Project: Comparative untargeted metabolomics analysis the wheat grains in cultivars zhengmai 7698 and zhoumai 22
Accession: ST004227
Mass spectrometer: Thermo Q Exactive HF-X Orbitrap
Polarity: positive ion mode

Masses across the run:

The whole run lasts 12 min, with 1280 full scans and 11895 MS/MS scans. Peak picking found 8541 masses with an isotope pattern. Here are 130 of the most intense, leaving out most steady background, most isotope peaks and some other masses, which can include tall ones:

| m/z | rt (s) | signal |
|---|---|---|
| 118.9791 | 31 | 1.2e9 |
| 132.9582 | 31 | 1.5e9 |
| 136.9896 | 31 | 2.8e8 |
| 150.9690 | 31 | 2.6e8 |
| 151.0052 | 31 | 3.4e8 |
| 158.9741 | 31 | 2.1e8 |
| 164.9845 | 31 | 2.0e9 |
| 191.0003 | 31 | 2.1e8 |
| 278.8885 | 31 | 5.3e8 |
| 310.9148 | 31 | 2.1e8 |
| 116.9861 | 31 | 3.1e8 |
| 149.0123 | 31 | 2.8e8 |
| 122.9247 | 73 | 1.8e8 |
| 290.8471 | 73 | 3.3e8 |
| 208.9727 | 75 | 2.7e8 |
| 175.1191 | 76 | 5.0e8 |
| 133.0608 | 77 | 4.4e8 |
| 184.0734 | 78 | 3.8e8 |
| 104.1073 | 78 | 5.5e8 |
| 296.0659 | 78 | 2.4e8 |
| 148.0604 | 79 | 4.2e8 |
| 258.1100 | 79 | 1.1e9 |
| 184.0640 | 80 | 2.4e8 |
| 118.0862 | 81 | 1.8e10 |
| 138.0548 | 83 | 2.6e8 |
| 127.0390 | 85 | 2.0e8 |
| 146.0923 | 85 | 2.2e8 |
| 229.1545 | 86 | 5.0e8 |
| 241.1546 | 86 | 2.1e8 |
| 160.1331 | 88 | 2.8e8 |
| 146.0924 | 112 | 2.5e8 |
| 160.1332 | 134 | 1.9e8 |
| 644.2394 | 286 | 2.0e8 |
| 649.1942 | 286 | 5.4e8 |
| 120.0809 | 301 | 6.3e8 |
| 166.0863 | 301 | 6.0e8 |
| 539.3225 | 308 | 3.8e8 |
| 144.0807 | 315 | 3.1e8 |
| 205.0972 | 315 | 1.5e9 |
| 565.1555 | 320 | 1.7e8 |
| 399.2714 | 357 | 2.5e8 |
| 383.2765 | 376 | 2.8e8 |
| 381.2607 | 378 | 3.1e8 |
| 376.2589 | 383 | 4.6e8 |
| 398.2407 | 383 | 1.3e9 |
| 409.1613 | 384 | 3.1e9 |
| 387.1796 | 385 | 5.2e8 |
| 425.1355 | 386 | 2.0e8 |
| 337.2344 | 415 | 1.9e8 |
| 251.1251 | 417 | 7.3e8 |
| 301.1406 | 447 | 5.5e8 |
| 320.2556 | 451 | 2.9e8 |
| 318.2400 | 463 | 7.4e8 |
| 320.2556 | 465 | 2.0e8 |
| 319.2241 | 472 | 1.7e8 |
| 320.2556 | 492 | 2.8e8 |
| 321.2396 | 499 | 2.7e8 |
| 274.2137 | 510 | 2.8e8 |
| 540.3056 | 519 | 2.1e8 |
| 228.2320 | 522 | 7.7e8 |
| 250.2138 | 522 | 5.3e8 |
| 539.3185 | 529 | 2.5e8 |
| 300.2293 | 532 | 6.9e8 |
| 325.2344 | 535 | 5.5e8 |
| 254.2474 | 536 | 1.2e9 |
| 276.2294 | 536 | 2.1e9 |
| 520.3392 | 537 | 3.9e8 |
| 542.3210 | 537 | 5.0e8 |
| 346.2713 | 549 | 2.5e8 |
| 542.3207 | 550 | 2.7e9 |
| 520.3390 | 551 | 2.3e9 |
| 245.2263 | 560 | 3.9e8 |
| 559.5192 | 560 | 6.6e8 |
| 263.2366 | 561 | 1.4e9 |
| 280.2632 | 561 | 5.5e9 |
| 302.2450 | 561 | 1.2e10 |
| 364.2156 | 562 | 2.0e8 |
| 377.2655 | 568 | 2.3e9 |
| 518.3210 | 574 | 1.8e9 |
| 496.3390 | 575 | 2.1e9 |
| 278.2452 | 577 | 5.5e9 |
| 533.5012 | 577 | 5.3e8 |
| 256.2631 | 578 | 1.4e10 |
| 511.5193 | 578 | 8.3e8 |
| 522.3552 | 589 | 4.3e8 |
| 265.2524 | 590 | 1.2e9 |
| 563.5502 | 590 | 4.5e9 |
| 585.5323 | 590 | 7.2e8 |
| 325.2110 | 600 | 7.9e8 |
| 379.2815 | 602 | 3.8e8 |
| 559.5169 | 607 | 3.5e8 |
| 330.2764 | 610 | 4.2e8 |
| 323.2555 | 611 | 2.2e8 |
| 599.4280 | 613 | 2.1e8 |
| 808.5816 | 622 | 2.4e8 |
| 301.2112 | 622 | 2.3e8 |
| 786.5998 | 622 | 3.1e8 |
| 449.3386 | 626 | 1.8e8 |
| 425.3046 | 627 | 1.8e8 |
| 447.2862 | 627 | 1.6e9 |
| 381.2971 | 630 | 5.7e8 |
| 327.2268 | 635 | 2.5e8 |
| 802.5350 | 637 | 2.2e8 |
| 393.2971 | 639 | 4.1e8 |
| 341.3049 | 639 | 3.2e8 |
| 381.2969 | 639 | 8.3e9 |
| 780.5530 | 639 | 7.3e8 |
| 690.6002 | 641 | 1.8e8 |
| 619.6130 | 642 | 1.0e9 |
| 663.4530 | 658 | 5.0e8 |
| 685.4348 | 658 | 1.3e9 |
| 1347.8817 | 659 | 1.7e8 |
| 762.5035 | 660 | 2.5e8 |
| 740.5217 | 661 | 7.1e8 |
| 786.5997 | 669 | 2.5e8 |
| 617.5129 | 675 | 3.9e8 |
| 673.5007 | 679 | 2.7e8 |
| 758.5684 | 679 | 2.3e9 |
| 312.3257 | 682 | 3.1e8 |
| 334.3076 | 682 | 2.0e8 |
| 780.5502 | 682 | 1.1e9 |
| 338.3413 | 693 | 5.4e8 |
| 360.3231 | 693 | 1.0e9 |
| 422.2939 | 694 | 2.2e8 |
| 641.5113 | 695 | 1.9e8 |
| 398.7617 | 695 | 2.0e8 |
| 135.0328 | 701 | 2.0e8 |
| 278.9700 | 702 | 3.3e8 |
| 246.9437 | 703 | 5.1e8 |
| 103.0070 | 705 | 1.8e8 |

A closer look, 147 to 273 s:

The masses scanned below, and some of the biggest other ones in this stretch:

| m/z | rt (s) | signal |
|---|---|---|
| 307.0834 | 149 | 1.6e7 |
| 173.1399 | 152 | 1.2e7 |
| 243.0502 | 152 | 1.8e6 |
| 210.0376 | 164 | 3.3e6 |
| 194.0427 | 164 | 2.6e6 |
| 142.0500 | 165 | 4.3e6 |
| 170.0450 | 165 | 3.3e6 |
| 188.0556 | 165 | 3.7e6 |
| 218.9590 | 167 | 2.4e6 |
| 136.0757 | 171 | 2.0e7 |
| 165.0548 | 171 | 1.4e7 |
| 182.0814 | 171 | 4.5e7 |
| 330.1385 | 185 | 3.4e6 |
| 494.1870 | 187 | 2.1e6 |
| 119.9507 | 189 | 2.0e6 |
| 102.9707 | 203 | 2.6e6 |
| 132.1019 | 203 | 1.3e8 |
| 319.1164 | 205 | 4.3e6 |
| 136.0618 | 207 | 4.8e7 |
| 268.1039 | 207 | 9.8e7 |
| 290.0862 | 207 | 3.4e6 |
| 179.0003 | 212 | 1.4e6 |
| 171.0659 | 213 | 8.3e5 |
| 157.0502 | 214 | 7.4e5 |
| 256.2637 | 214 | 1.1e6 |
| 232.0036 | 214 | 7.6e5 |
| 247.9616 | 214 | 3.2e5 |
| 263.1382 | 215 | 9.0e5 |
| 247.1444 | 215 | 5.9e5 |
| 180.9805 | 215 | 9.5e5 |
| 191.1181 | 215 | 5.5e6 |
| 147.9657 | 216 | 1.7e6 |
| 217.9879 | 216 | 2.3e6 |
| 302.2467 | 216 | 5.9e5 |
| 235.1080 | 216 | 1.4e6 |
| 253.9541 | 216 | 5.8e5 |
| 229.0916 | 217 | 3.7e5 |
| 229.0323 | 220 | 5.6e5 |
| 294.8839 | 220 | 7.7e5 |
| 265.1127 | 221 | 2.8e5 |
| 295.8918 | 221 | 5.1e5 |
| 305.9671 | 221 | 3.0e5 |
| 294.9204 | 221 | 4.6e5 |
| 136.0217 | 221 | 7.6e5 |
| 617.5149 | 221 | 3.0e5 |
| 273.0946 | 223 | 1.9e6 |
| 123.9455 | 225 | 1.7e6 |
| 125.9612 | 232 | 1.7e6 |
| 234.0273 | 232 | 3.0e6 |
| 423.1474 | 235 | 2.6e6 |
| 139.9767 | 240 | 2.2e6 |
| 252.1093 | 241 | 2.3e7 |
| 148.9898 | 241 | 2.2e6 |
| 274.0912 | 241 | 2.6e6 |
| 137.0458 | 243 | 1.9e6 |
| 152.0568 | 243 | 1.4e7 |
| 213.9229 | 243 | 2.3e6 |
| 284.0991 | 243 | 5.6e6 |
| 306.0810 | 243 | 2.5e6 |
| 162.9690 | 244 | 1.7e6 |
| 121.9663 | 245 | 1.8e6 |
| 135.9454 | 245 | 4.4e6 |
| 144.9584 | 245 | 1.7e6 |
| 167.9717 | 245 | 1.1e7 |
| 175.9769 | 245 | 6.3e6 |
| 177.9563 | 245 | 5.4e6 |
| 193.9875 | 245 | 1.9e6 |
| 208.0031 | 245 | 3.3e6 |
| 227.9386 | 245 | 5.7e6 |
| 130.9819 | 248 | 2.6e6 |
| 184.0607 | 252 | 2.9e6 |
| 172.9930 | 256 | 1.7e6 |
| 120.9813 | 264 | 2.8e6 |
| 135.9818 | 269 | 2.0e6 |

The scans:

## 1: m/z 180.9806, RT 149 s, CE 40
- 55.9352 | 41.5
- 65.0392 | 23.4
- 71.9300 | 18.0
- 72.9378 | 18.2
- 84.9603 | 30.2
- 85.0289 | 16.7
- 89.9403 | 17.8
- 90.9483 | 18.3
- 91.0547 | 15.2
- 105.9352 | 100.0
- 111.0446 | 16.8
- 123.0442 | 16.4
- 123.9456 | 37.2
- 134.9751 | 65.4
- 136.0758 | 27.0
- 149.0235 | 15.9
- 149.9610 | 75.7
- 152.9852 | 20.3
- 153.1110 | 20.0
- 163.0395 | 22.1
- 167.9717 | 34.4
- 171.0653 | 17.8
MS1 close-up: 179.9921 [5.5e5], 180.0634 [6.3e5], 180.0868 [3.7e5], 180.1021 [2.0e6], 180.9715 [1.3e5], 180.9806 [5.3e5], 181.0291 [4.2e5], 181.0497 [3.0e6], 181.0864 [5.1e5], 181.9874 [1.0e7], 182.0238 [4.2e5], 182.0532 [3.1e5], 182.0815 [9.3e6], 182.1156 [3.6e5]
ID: Reads as inorganic or metal-containing ion. The spectrum may be mixed.

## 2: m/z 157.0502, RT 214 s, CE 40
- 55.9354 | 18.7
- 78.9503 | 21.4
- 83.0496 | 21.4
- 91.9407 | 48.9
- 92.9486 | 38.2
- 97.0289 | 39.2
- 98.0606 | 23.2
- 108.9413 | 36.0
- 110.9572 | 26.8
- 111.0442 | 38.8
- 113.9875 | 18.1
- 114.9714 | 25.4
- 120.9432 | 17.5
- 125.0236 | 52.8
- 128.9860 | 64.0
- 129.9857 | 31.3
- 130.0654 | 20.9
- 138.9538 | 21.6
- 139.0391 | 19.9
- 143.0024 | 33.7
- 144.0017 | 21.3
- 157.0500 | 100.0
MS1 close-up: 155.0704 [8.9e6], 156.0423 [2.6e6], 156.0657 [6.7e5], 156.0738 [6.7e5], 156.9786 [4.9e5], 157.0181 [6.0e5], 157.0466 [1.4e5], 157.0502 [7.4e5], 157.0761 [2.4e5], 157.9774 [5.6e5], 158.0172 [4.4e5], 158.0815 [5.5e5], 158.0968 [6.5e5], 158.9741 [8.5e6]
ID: Neutral losses: CH4O to 125.0236, CH2O2 to 111.0442, C2H4O2 to 97.0289, C2H2O3 to 83.0496. Fragments with one fitting formula: 125.0236 C6H5O3+, 111.0442 C6H7O2+, 97.0289 C5H5O2+, 83.0496 C5H7O+. The spectrum may be mixed.

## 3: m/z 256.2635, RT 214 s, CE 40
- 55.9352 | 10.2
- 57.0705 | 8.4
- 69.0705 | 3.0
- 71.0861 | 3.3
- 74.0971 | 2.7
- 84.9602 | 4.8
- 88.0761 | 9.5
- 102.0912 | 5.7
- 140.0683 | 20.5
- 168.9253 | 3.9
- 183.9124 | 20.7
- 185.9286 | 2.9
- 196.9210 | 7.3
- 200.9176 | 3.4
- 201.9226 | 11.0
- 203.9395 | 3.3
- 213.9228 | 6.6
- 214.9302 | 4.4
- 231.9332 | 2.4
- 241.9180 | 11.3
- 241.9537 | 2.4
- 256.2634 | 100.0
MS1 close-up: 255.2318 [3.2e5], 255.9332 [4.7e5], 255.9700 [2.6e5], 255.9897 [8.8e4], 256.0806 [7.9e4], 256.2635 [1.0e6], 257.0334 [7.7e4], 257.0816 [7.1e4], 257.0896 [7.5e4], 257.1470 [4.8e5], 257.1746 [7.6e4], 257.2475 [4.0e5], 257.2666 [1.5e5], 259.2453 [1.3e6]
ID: Likely formula C16H33NO ([M+H]+, ion C16H34NO+).

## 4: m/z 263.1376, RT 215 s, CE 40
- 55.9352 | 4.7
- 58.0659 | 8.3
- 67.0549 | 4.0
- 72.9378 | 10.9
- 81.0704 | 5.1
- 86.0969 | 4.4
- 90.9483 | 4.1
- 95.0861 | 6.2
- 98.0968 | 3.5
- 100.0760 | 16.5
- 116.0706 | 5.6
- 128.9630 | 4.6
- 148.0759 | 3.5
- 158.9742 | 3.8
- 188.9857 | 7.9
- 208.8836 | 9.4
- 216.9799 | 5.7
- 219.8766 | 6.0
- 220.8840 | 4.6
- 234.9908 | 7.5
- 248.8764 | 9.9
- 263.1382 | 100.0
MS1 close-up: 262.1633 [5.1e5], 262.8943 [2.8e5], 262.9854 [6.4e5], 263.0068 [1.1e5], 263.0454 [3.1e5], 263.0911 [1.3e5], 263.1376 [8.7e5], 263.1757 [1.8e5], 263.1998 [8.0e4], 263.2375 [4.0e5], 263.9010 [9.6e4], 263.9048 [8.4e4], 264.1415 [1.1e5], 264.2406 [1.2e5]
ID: Best ion formula, uncertain: C14H19N2O3+. This spectrum alone may not be enough to confirm it. The spectrum may be mixed.

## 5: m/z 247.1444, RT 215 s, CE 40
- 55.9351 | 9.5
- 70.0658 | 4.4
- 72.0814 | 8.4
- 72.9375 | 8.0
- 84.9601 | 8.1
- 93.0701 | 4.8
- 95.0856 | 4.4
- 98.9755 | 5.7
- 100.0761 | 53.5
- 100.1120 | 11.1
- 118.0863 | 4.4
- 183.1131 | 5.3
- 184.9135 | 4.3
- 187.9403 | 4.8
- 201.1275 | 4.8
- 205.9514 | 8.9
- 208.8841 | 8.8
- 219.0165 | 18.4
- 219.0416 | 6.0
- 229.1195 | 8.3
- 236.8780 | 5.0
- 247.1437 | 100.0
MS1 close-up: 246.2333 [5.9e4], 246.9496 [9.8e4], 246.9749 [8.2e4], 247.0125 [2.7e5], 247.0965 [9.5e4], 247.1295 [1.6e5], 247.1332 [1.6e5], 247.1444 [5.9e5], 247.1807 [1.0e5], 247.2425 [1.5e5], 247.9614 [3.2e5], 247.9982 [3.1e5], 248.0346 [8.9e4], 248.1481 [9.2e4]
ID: Best ion formula, uncertain: C14H19N2O2+. This spectrum alone may not be enough to confirm it. The spectrum may be mixed.

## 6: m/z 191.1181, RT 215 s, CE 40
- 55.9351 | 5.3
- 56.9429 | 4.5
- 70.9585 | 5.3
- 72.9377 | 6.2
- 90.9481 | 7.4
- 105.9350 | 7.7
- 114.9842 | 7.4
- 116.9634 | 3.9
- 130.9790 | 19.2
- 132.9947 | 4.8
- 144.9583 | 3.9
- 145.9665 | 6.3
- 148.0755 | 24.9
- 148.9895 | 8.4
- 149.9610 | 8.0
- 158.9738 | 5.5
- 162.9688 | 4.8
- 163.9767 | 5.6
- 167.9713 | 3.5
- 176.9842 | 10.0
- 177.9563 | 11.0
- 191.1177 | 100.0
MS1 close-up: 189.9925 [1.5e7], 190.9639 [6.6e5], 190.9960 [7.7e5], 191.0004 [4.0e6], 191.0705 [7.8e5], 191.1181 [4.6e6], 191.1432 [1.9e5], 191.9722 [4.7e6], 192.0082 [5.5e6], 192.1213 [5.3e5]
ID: Reads as inorganic or metal-containing ion. The spectrum may be mixed.

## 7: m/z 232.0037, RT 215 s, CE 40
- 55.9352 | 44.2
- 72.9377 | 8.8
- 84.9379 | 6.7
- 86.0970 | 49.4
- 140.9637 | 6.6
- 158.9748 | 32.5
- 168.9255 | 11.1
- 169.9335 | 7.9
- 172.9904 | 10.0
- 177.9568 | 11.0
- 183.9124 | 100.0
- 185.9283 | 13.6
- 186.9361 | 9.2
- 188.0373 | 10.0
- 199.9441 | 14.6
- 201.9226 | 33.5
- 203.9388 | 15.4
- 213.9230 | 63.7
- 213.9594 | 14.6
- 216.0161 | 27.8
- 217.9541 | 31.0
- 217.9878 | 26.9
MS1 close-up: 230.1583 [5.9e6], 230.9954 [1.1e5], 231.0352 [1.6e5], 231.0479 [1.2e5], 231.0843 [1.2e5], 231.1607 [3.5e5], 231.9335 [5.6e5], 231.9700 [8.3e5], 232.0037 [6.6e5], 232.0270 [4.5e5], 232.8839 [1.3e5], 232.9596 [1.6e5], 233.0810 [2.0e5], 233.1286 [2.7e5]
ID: Reads as inorganic or metal-containing ion. The spectrum may be mixed.

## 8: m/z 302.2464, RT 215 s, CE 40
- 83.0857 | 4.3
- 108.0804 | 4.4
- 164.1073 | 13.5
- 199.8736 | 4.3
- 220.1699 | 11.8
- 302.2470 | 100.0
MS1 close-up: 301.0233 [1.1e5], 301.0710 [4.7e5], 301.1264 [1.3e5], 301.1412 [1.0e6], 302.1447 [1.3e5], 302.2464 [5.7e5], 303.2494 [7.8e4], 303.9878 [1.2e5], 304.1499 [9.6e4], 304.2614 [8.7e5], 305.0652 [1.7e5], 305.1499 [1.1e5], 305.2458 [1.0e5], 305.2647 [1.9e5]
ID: Best ion formula, uncertain: C20H32NO+. This scan alone may not settle the call.
Peak formulas, by exact mass: 83.0857 C6H11+ | 108.0804 C7H10N+ | 164.1073 C10H14NO+ | 220.1699 C14H22NO+ | 302.2470 C20H32NO+ (precursor)

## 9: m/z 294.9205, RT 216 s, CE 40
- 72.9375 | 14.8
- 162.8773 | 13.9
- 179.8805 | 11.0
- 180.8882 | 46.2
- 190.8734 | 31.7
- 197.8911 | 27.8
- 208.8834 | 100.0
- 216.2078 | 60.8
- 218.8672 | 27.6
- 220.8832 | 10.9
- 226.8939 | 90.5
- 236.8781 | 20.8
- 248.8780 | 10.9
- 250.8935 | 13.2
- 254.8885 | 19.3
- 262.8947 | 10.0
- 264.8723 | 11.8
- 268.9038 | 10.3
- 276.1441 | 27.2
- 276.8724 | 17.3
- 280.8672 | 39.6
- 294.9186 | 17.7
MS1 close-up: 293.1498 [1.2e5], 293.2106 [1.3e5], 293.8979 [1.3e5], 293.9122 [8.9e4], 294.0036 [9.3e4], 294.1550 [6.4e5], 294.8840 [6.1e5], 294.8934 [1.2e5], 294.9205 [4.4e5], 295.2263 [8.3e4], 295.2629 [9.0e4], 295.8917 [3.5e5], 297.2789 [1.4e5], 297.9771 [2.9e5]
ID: Reads as inorganic or metal-containing ion. The spectrum may be mixed.

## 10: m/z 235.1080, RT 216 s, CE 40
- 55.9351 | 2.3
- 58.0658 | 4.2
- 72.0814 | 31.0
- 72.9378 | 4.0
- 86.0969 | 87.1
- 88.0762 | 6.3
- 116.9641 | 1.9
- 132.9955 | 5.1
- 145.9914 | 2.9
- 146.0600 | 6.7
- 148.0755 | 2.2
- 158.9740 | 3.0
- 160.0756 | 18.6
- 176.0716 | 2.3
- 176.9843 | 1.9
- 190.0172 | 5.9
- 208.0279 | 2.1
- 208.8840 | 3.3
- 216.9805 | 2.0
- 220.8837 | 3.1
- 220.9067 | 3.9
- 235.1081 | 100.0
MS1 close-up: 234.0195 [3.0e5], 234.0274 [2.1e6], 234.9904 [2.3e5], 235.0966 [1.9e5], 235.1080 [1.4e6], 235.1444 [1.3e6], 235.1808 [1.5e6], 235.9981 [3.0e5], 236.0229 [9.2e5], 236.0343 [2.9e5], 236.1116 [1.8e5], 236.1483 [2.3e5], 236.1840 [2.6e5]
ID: Likely formula C12H14N2O3 ([M+H]+, ion C12H15N2O3+). The spectrum may be mixed.

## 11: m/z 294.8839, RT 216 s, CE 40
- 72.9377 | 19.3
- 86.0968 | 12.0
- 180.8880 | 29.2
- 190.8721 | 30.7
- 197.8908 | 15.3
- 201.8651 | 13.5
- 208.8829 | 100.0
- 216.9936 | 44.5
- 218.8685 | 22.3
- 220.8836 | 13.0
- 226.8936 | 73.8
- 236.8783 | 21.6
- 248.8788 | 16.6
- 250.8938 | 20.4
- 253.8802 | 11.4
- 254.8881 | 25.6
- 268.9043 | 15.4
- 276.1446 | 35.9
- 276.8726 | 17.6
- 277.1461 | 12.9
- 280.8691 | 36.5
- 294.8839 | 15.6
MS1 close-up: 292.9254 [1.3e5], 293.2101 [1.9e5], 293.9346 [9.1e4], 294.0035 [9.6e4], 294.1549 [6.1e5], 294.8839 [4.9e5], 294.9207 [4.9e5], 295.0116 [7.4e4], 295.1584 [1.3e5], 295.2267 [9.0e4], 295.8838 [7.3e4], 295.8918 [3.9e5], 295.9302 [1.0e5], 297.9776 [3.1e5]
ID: Reads as inorganic or metal-containing ion. The spectrum may be mixed.

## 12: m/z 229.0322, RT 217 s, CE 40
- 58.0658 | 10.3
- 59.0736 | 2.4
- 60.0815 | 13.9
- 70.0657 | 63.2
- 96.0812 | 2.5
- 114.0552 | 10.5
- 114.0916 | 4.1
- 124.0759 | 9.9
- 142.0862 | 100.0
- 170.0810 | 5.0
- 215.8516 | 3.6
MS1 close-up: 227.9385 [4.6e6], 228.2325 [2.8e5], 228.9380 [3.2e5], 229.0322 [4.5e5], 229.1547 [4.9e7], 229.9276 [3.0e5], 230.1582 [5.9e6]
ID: Not annotated. The spectrum may be mixed.

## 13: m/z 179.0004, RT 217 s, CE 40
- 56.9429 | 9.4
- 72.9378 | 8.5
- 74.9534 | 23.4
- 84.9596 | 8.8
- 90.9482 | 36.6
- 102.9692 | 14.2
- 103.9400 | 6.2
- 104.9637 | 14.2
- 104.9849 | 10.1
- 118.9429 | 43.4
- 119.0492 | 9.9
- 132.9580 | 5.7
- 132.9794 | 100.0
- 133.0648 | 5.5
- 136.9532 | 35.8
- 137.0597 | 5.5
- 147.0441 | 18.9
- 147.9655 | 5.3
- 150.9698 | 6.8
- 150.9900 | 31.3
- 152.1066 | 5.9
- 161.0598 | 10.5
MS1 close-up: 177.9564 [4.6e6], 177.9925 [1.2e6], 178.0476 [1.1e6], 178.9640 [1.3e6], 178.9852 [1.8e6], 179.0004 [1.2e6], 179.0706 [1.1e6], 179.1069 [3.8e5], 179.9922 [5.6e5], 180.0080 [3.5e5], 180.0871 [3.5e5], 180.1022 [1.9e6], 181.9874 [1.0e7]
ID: Reads as inorganic or metal-containing ion. The spectrum may be mixed.

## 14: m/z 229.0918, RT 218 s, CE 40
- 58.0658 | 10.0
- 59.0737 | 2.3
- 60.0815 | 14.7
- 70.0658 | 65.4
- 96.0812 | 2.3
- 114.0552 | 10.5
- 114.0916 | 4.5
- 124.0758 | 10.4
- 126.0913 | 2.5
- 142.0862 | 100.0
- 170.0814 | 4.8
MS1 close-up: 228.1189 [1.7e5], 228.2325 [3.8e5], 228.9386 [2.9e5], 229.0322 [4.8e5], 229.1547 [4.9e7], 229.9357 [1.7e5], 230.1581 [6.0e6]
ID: Fragments with one fitting formula: 114.0552 C5H8NO2+, 70.0658 C4H8N+. Often a marker: 70.0658 (proline immonium); isomers are possible. The spectrum may be mixed.

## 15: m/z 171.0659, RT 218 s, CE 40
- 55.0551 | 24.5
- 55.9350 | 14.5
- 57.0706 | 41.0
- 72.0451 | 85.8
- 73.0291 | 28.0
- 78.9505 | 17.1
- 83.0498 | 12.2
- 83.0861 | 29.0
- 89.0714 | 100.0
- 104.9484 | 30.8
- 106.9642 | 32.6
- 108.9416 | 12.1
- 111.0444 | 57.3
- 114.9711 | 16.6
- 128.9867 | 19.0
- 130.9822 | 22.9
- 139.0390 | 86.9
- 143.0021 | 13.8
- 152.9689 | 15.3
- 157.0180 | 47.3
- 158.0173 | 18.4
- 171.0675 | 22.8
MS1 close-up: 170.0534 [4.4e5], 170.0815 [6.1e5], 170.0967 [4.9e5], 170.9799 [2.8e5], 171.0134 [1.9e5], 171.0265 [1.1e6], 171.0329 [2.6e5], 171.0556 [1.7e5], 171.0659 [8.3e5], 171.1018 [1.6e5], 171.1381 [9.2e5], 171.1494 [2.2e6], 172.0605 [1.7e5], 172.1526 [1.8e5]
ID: Neutral losses: CH4O to 139.0390, C2H4O2 to 111.0444. Fragments with one fitting formula: 111.0444 C6H7O2+, 89.0714 C3H9N2O+, 83.0861 C6H11+, 83.0498 C5H7O+, 73.0291 C3H5O2+, 57.0706 C4H9+, 55.0551 C4H7+. The spectrum may be mixed.

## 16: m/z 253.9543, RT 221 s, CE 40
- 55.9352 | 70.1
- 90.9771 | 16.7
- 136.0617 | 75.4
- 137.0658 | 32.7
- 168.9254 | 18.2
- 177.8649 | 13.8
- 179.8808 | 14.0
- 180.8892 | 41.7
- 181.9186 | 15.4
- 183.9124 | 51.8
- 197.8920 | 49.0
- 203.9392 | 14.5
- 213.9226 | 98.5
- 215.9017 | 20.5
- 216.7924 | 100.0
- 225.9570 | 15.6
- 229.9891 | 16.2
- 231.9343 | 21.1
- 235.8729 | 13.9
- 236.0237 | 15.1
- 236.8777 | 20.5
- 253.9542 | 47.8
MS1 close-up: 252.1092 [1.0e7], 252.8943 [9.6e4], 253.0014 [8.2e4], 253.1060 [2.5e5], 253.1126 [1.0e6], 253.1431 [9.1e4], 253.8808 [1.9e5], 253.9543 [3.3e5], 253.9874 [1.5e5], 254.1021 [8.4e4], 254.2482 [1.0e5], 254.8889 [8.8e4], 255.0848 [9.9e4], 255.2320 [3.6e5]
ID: Reads as inorganic or metal-containing ion. The spectrum may be mixed.

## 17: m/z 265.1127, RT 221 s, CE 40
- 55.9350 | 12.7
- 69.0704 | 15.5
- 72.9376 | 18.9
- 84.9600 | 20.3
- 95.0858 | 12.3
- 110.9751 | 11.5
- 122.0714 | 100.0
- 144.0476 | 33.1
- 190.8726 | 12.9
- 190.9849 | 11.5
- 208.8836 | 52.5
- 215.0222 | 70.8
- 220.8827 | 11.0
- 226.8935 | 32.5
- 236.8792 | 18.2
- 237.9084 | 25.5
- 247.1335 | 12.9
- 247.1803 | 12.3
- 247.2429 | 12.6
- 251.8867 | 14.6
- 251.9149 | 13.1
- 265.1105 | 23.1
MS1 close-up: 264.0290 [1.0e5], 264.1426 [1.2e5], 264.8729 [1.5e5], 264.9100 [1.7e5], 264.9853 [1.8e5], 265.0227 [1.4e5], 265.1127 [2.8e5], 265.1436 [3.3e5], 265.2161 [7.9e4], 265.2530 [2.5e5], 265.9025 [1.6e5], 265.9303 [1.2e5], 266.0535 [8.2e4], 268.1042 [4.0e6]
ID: Best ion formula, uncertain: C12H17N4OS+. This scan alone may not settle the call. Much of the strong signal is not assigned to this ion. The spectrum may be mixed.

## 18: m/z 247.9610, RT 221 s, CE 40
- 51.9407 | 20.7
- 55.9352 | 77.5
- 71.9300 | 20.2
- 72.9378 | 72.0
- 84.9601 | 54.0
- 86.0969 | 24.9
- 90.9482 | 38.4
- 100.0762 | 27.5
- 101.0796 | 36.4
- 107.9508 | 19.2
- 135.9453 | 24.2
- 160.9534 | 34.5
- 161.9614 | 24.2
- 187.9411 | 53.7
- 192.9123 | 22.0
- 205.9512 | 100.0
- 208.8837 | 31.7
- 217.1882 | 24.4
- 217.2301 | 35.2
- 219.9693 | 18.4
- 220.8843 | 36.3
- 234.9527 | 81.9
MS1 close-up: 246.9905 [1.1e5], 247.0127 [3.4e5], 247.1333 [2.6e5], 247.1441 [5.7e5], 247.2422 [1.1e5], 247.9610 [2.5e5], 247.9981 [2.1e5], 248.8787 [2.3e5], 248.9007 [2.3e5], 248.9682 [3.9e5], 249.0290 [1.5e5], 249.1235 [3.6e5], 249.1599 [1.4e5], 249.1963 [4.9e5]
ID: Reads as inorganic or metal-containing ion. The spectrum may be mixed.

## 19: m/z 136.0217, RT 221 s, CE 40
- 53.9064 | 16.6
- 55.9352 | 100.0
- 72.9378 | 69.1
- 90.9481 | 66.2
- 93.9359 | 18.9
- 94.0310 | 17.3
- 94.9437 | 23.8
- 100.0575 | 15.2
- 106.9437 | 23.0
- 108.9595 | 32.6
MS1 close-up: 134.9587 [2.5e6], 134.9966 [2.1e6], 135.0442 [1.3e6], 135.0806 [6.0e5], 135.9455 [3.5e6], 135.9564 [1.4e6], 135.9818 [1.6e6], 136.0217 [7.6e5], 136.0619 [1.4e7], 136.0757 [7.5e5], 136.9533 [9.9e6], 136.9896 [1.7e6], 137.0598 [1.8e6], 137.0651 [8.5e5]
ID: Reads as inorganic or metal-containing ion. The spectrum may be mixed.

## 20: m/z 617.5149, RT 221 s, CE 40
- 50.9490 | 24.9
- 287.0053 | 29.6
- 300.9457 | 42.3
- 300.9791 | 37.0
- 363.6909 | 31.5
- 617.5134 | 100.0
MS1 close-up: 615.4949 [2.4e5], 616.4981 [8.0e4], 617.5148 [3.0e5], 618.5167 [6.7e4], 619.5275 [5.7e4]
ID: Reads as inorganic or metal-containing ion.

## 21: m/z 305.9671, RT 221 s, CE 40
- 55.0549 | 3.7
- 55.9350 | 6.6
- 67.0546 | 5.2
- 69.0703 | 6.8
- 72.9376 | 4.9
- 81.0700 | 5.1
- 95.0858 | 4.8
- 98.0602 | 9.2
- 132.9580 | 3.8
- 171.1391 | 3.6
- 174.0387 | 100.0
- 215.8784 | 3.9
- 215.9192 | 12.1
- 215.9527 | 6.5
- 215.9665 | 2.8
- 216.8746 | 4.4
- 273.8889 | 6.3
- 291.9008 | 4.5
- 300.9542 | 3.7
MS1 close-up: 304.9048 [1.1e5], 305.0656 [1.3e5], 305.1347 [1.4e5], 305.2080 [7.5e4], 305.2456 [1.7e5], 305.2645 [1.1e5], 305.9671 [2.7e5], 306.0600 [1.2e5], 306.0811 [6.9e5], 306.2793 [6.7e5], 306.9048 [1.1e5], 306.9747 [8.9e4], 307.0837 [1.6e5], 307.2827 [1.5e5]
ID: Fragments with one fitting formula: 81.0700 C6H9+, 69.0703 C5H9+, 67.0546 C5H7+. The spectrum may be mixed.

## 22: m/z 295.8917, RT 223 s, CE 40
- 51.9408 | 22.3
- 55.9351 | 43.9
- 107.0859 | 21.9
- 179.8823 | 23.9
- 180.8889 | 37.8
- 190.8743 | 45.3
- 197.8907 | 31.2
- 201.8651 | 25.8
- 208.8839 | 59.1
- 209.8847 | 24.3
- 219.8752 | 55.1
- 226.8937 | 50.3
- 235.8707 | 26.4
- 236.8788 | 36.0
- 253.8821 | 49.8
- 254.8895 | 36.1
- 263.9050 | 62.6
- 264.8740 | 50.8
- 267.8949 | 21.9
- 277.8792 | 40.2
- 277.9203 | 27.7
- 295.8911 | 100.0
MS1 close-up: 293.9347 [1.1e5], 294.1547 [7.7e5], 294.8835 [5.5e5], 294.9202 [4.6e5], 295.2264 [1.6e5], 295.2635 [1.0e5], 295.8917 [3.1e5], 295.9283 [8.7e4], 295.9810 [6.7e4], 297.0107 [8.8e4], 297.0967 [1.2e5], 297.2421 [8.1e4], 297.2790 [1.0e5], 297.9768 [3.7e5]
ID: Reads as inorganic or metal-containing ion. The spectrum may be mixed.

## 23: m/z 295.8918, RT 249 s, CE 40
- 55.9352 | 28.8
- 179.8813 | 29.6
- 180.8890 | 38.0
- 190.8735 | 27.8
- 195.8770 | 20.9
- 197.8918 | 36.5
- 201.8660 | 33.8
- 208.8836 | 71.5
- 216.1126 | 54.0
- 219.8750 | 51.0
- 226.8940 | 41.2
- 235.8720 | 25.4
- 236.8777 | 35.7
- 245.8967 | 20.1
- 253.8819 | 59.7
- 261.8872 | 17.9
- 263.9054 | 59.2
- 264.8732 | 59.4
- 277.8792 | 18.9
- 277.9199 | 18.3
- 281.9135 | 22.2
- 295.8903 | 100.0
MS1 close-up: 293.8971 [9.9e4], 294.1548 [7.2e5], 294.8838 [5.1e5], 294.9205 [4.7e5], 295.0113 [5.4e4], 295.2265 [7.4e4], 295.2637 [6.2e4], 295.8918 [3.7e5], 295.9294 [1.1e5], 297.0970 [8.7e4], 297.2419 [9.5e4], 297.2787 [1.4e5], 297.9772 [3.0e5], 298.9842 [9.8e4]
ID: Reads as inorganic or metal-containing ion.

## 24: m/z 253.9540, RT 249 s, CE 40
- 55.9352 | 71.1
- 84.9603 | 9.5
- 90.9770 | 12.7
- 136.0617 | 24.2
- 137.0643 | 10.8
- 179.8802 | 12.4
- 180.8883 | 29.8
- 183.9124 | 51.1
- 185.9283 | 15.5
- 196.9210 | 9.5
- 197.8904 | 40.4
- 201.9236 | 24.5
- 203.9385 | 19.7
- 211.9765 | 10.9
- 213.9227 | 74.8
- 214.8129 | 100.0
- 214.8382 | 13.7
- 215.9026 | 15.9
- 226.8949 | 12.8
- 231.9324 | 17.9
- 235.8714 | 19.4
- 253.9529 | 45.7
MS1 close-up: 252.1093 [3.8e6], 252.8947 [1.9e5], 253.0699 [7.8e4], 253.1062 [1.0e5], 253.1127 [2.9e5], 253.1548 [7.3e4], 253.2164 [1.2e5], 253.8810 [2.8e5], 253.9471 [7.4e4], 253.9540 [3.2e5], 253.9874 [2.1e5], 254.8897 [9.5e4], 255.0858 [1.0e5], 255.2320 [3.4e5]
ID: Reads as inorganic or metal-containing ion. The spectrum may be mixed.

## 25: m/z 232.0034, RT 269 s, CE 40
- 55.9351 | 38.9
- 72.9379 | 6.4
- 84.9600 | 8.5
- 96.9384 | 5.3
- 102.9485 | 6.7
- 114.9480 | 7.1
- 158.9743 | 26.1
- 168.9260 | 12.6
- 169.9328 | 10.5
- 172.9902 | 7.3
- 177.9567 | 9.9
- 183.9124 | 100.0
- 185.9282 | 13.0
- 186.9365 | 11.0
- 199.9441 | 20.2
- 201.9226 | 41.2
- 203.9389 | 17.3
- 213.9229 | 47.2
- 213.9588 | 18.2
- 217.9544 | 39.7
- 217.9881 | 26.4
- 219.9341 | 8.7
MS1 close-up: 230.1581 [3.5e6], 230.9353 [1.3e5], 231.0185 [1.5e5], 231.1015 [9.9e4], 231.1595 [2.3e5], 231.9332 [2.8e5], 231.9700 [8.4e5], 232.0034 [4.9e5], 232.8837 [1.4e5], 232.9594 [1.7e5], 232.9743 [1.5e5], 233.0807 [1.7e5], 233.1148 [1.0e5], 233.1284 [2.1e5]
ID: Reads as inorganic or metal-containing ion. The spectrum may be mixed.

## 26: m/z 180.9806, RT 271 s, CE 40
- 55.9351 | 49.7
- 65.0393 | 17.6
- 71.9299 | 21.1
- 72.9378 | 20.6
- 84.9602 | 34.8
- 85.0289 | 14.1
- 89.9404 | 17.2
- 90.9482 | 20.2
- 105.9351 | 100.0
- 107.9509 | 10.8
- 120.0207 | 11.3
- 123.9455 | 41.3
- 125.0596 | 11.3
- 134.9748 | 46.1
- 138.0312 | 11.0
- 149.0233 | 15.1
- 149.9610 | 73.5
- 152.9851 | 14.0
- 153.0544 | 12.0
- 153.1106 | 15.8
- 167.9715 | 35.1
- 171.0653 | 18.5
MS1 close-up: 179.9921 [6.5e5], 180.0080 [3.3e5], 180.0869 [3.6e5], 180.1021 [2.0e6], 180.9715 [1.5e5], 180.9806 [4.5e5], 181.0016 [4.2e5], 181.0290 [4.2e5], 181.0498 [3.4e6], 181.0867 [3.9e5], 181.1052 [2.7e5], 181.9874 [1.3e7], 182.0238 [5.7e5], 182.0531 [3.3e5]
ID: Reads as inorganic or metal-containing ion. The spectrum may be mixed.

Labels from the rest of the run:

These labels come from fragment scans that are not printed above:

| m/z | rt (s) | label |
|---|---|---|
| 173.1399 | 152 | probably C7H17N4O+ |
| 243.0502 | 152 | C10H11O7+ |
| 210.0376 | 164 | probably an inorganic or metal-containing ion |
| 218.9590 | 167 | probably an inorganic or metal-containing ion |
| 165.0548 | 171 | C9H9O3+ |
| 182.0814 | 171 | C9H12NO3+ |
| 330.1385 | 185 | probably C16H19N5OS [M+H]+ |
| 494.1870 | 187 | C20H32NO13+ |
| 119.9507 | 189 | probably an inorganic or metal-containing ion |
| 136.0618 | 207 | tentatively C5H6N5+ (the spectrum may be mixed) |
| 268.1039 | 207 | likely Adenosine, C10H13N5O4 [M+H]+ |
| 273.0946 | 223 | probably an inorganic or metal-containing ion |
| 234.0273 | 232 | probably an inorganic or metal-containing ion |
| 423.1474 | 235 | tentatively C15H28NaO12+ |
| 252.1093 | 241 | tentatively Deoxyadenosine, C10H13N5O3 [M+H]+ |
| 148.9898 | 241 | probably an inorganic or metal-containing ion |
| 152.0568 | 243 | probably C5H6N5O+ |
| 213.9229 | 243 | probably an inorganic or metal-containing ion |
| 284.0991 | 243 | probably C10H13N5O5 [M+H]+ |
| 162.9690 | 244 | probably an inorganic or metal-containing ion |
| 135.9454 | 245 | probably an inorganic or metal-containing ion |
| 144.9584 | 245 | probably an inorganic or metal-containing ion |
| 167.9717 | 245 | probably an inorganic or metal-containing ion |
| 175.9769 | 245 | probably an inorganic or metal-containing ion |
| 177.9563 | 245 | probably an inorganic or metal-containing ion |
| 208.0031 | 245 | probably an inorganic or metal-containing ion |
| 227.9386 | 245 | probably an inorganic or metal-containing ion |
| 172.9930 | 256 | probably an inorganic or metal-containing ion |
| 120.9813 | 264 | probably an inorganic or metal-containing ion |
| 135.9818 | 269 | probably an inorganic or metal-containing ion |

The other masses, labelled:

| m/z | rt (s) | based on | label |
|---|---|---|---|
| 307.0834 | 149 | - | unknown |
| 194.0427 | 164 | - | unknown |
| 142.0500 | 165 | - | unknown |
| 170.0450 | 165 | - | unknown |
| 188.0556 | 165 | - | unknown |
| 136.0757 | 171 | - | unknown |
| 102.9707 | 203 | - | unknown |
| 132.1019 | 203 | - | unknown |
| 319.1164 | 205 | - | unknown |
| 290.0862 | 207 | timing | probably [M+Na]+ of the molecule that gives 268.1039 (likely Adenosine) |
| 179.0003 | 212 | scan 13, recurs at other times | probably an inorganic or metal-containing ion (perhaps background, or a peak's tail) |
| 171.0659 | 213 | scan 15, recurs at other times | unknown (perhaps background, or a peak's tail) |
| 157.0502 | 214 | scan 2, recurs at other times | unknown (perhaps background, or a peak's tail) |
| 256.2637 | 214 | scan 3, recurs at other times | probably C16H33NO [M+H]+ (perhaps background, or a peak's tail) |
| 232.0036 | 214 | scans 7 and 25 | probably an inorganic or metal-containing ion |
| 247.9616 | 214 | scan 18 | probably an inorganic or metal-containing ion |
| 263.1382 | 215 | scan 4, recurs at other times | tentatively C14H19N2O3+ (the spectrum may be mixed) (perhaps background, or a peak's tail) |
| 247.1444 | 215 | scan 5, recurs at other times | tentatively C14H19N2O2+ (the spectrum may be mixed) (perhaps background, or a peak's tail) |
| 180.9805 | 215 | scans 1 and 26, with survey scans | probably an isotope peak of 178.9851 |
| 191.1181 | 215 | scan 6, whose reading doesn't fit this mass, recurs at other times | unknown (perhaps background, or a peak's tail) |
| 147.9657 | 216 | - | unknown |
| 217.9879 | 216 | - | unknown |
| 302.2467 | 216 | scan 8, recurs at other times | tentatively C20H32NO+ (perhaps background, or a peak's tail) |
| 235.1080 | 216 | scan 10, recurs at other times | probably C12H14N2O3 [M+H]+ (the spectrum may be mixed) (perhaps background, or a peak's tail) |
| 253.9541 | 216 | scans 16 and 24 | probably an inorganic or metal-containing ion |
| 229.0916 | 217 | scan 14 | unknown |
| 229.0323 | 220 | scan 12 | unknown |
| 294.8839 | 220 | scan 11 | probably an inorganic or metal-containing ion |
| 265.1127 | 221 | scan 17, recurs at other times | tentatively C12H17N4OS+ (the spectrum may be mixed) (perhaps background, or a peak's tail) |
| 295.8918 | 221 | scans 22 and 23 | probably an inorganic or metal-containing ion |
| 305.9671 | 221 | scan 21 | unknown |
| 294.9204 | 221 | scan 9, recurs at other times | probably an inorganic or metal-containing ion (perhaps background, or a peak's tail) |
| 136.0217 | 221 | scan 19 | probably an inorganic or metal-containing ion |
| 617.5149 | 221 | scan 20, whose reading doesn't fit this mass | unknown |
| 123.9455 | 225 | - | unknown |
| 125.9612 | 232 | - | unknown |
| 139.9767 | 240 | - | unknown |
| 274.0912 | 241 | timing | probably [M+Na]+ of the molecule that gives 252.1093 (tentatively Deoxyadenosine) |
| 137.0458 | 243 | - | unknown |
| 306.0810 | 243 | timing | probably [M+Na]+ of the molecule that gives 284.0991 (C10H13N5O5) |
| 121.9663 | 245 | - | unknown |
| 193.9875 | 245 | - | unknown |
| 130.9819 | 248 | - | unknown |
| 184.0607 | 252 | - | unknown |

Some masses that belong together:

- At 207 s, 2 masses probably come from one molecule, likely Adenosine (C10H13N5O4): 268.1039 [M+H]+ and 290.0862 [M+Na]+.
- At 241 s, 2 masses probably come from one molecule, tentatively Deoxyadenosine (C10H13N5O3): 252.1093 [M+H]+ and 274.0912 [M+Na]+.
- At 243 s, 2 masses probably come from one molecule, C10H13N5O5: 284.0991 [M+H]+ and 306.0810 [M+Na]+.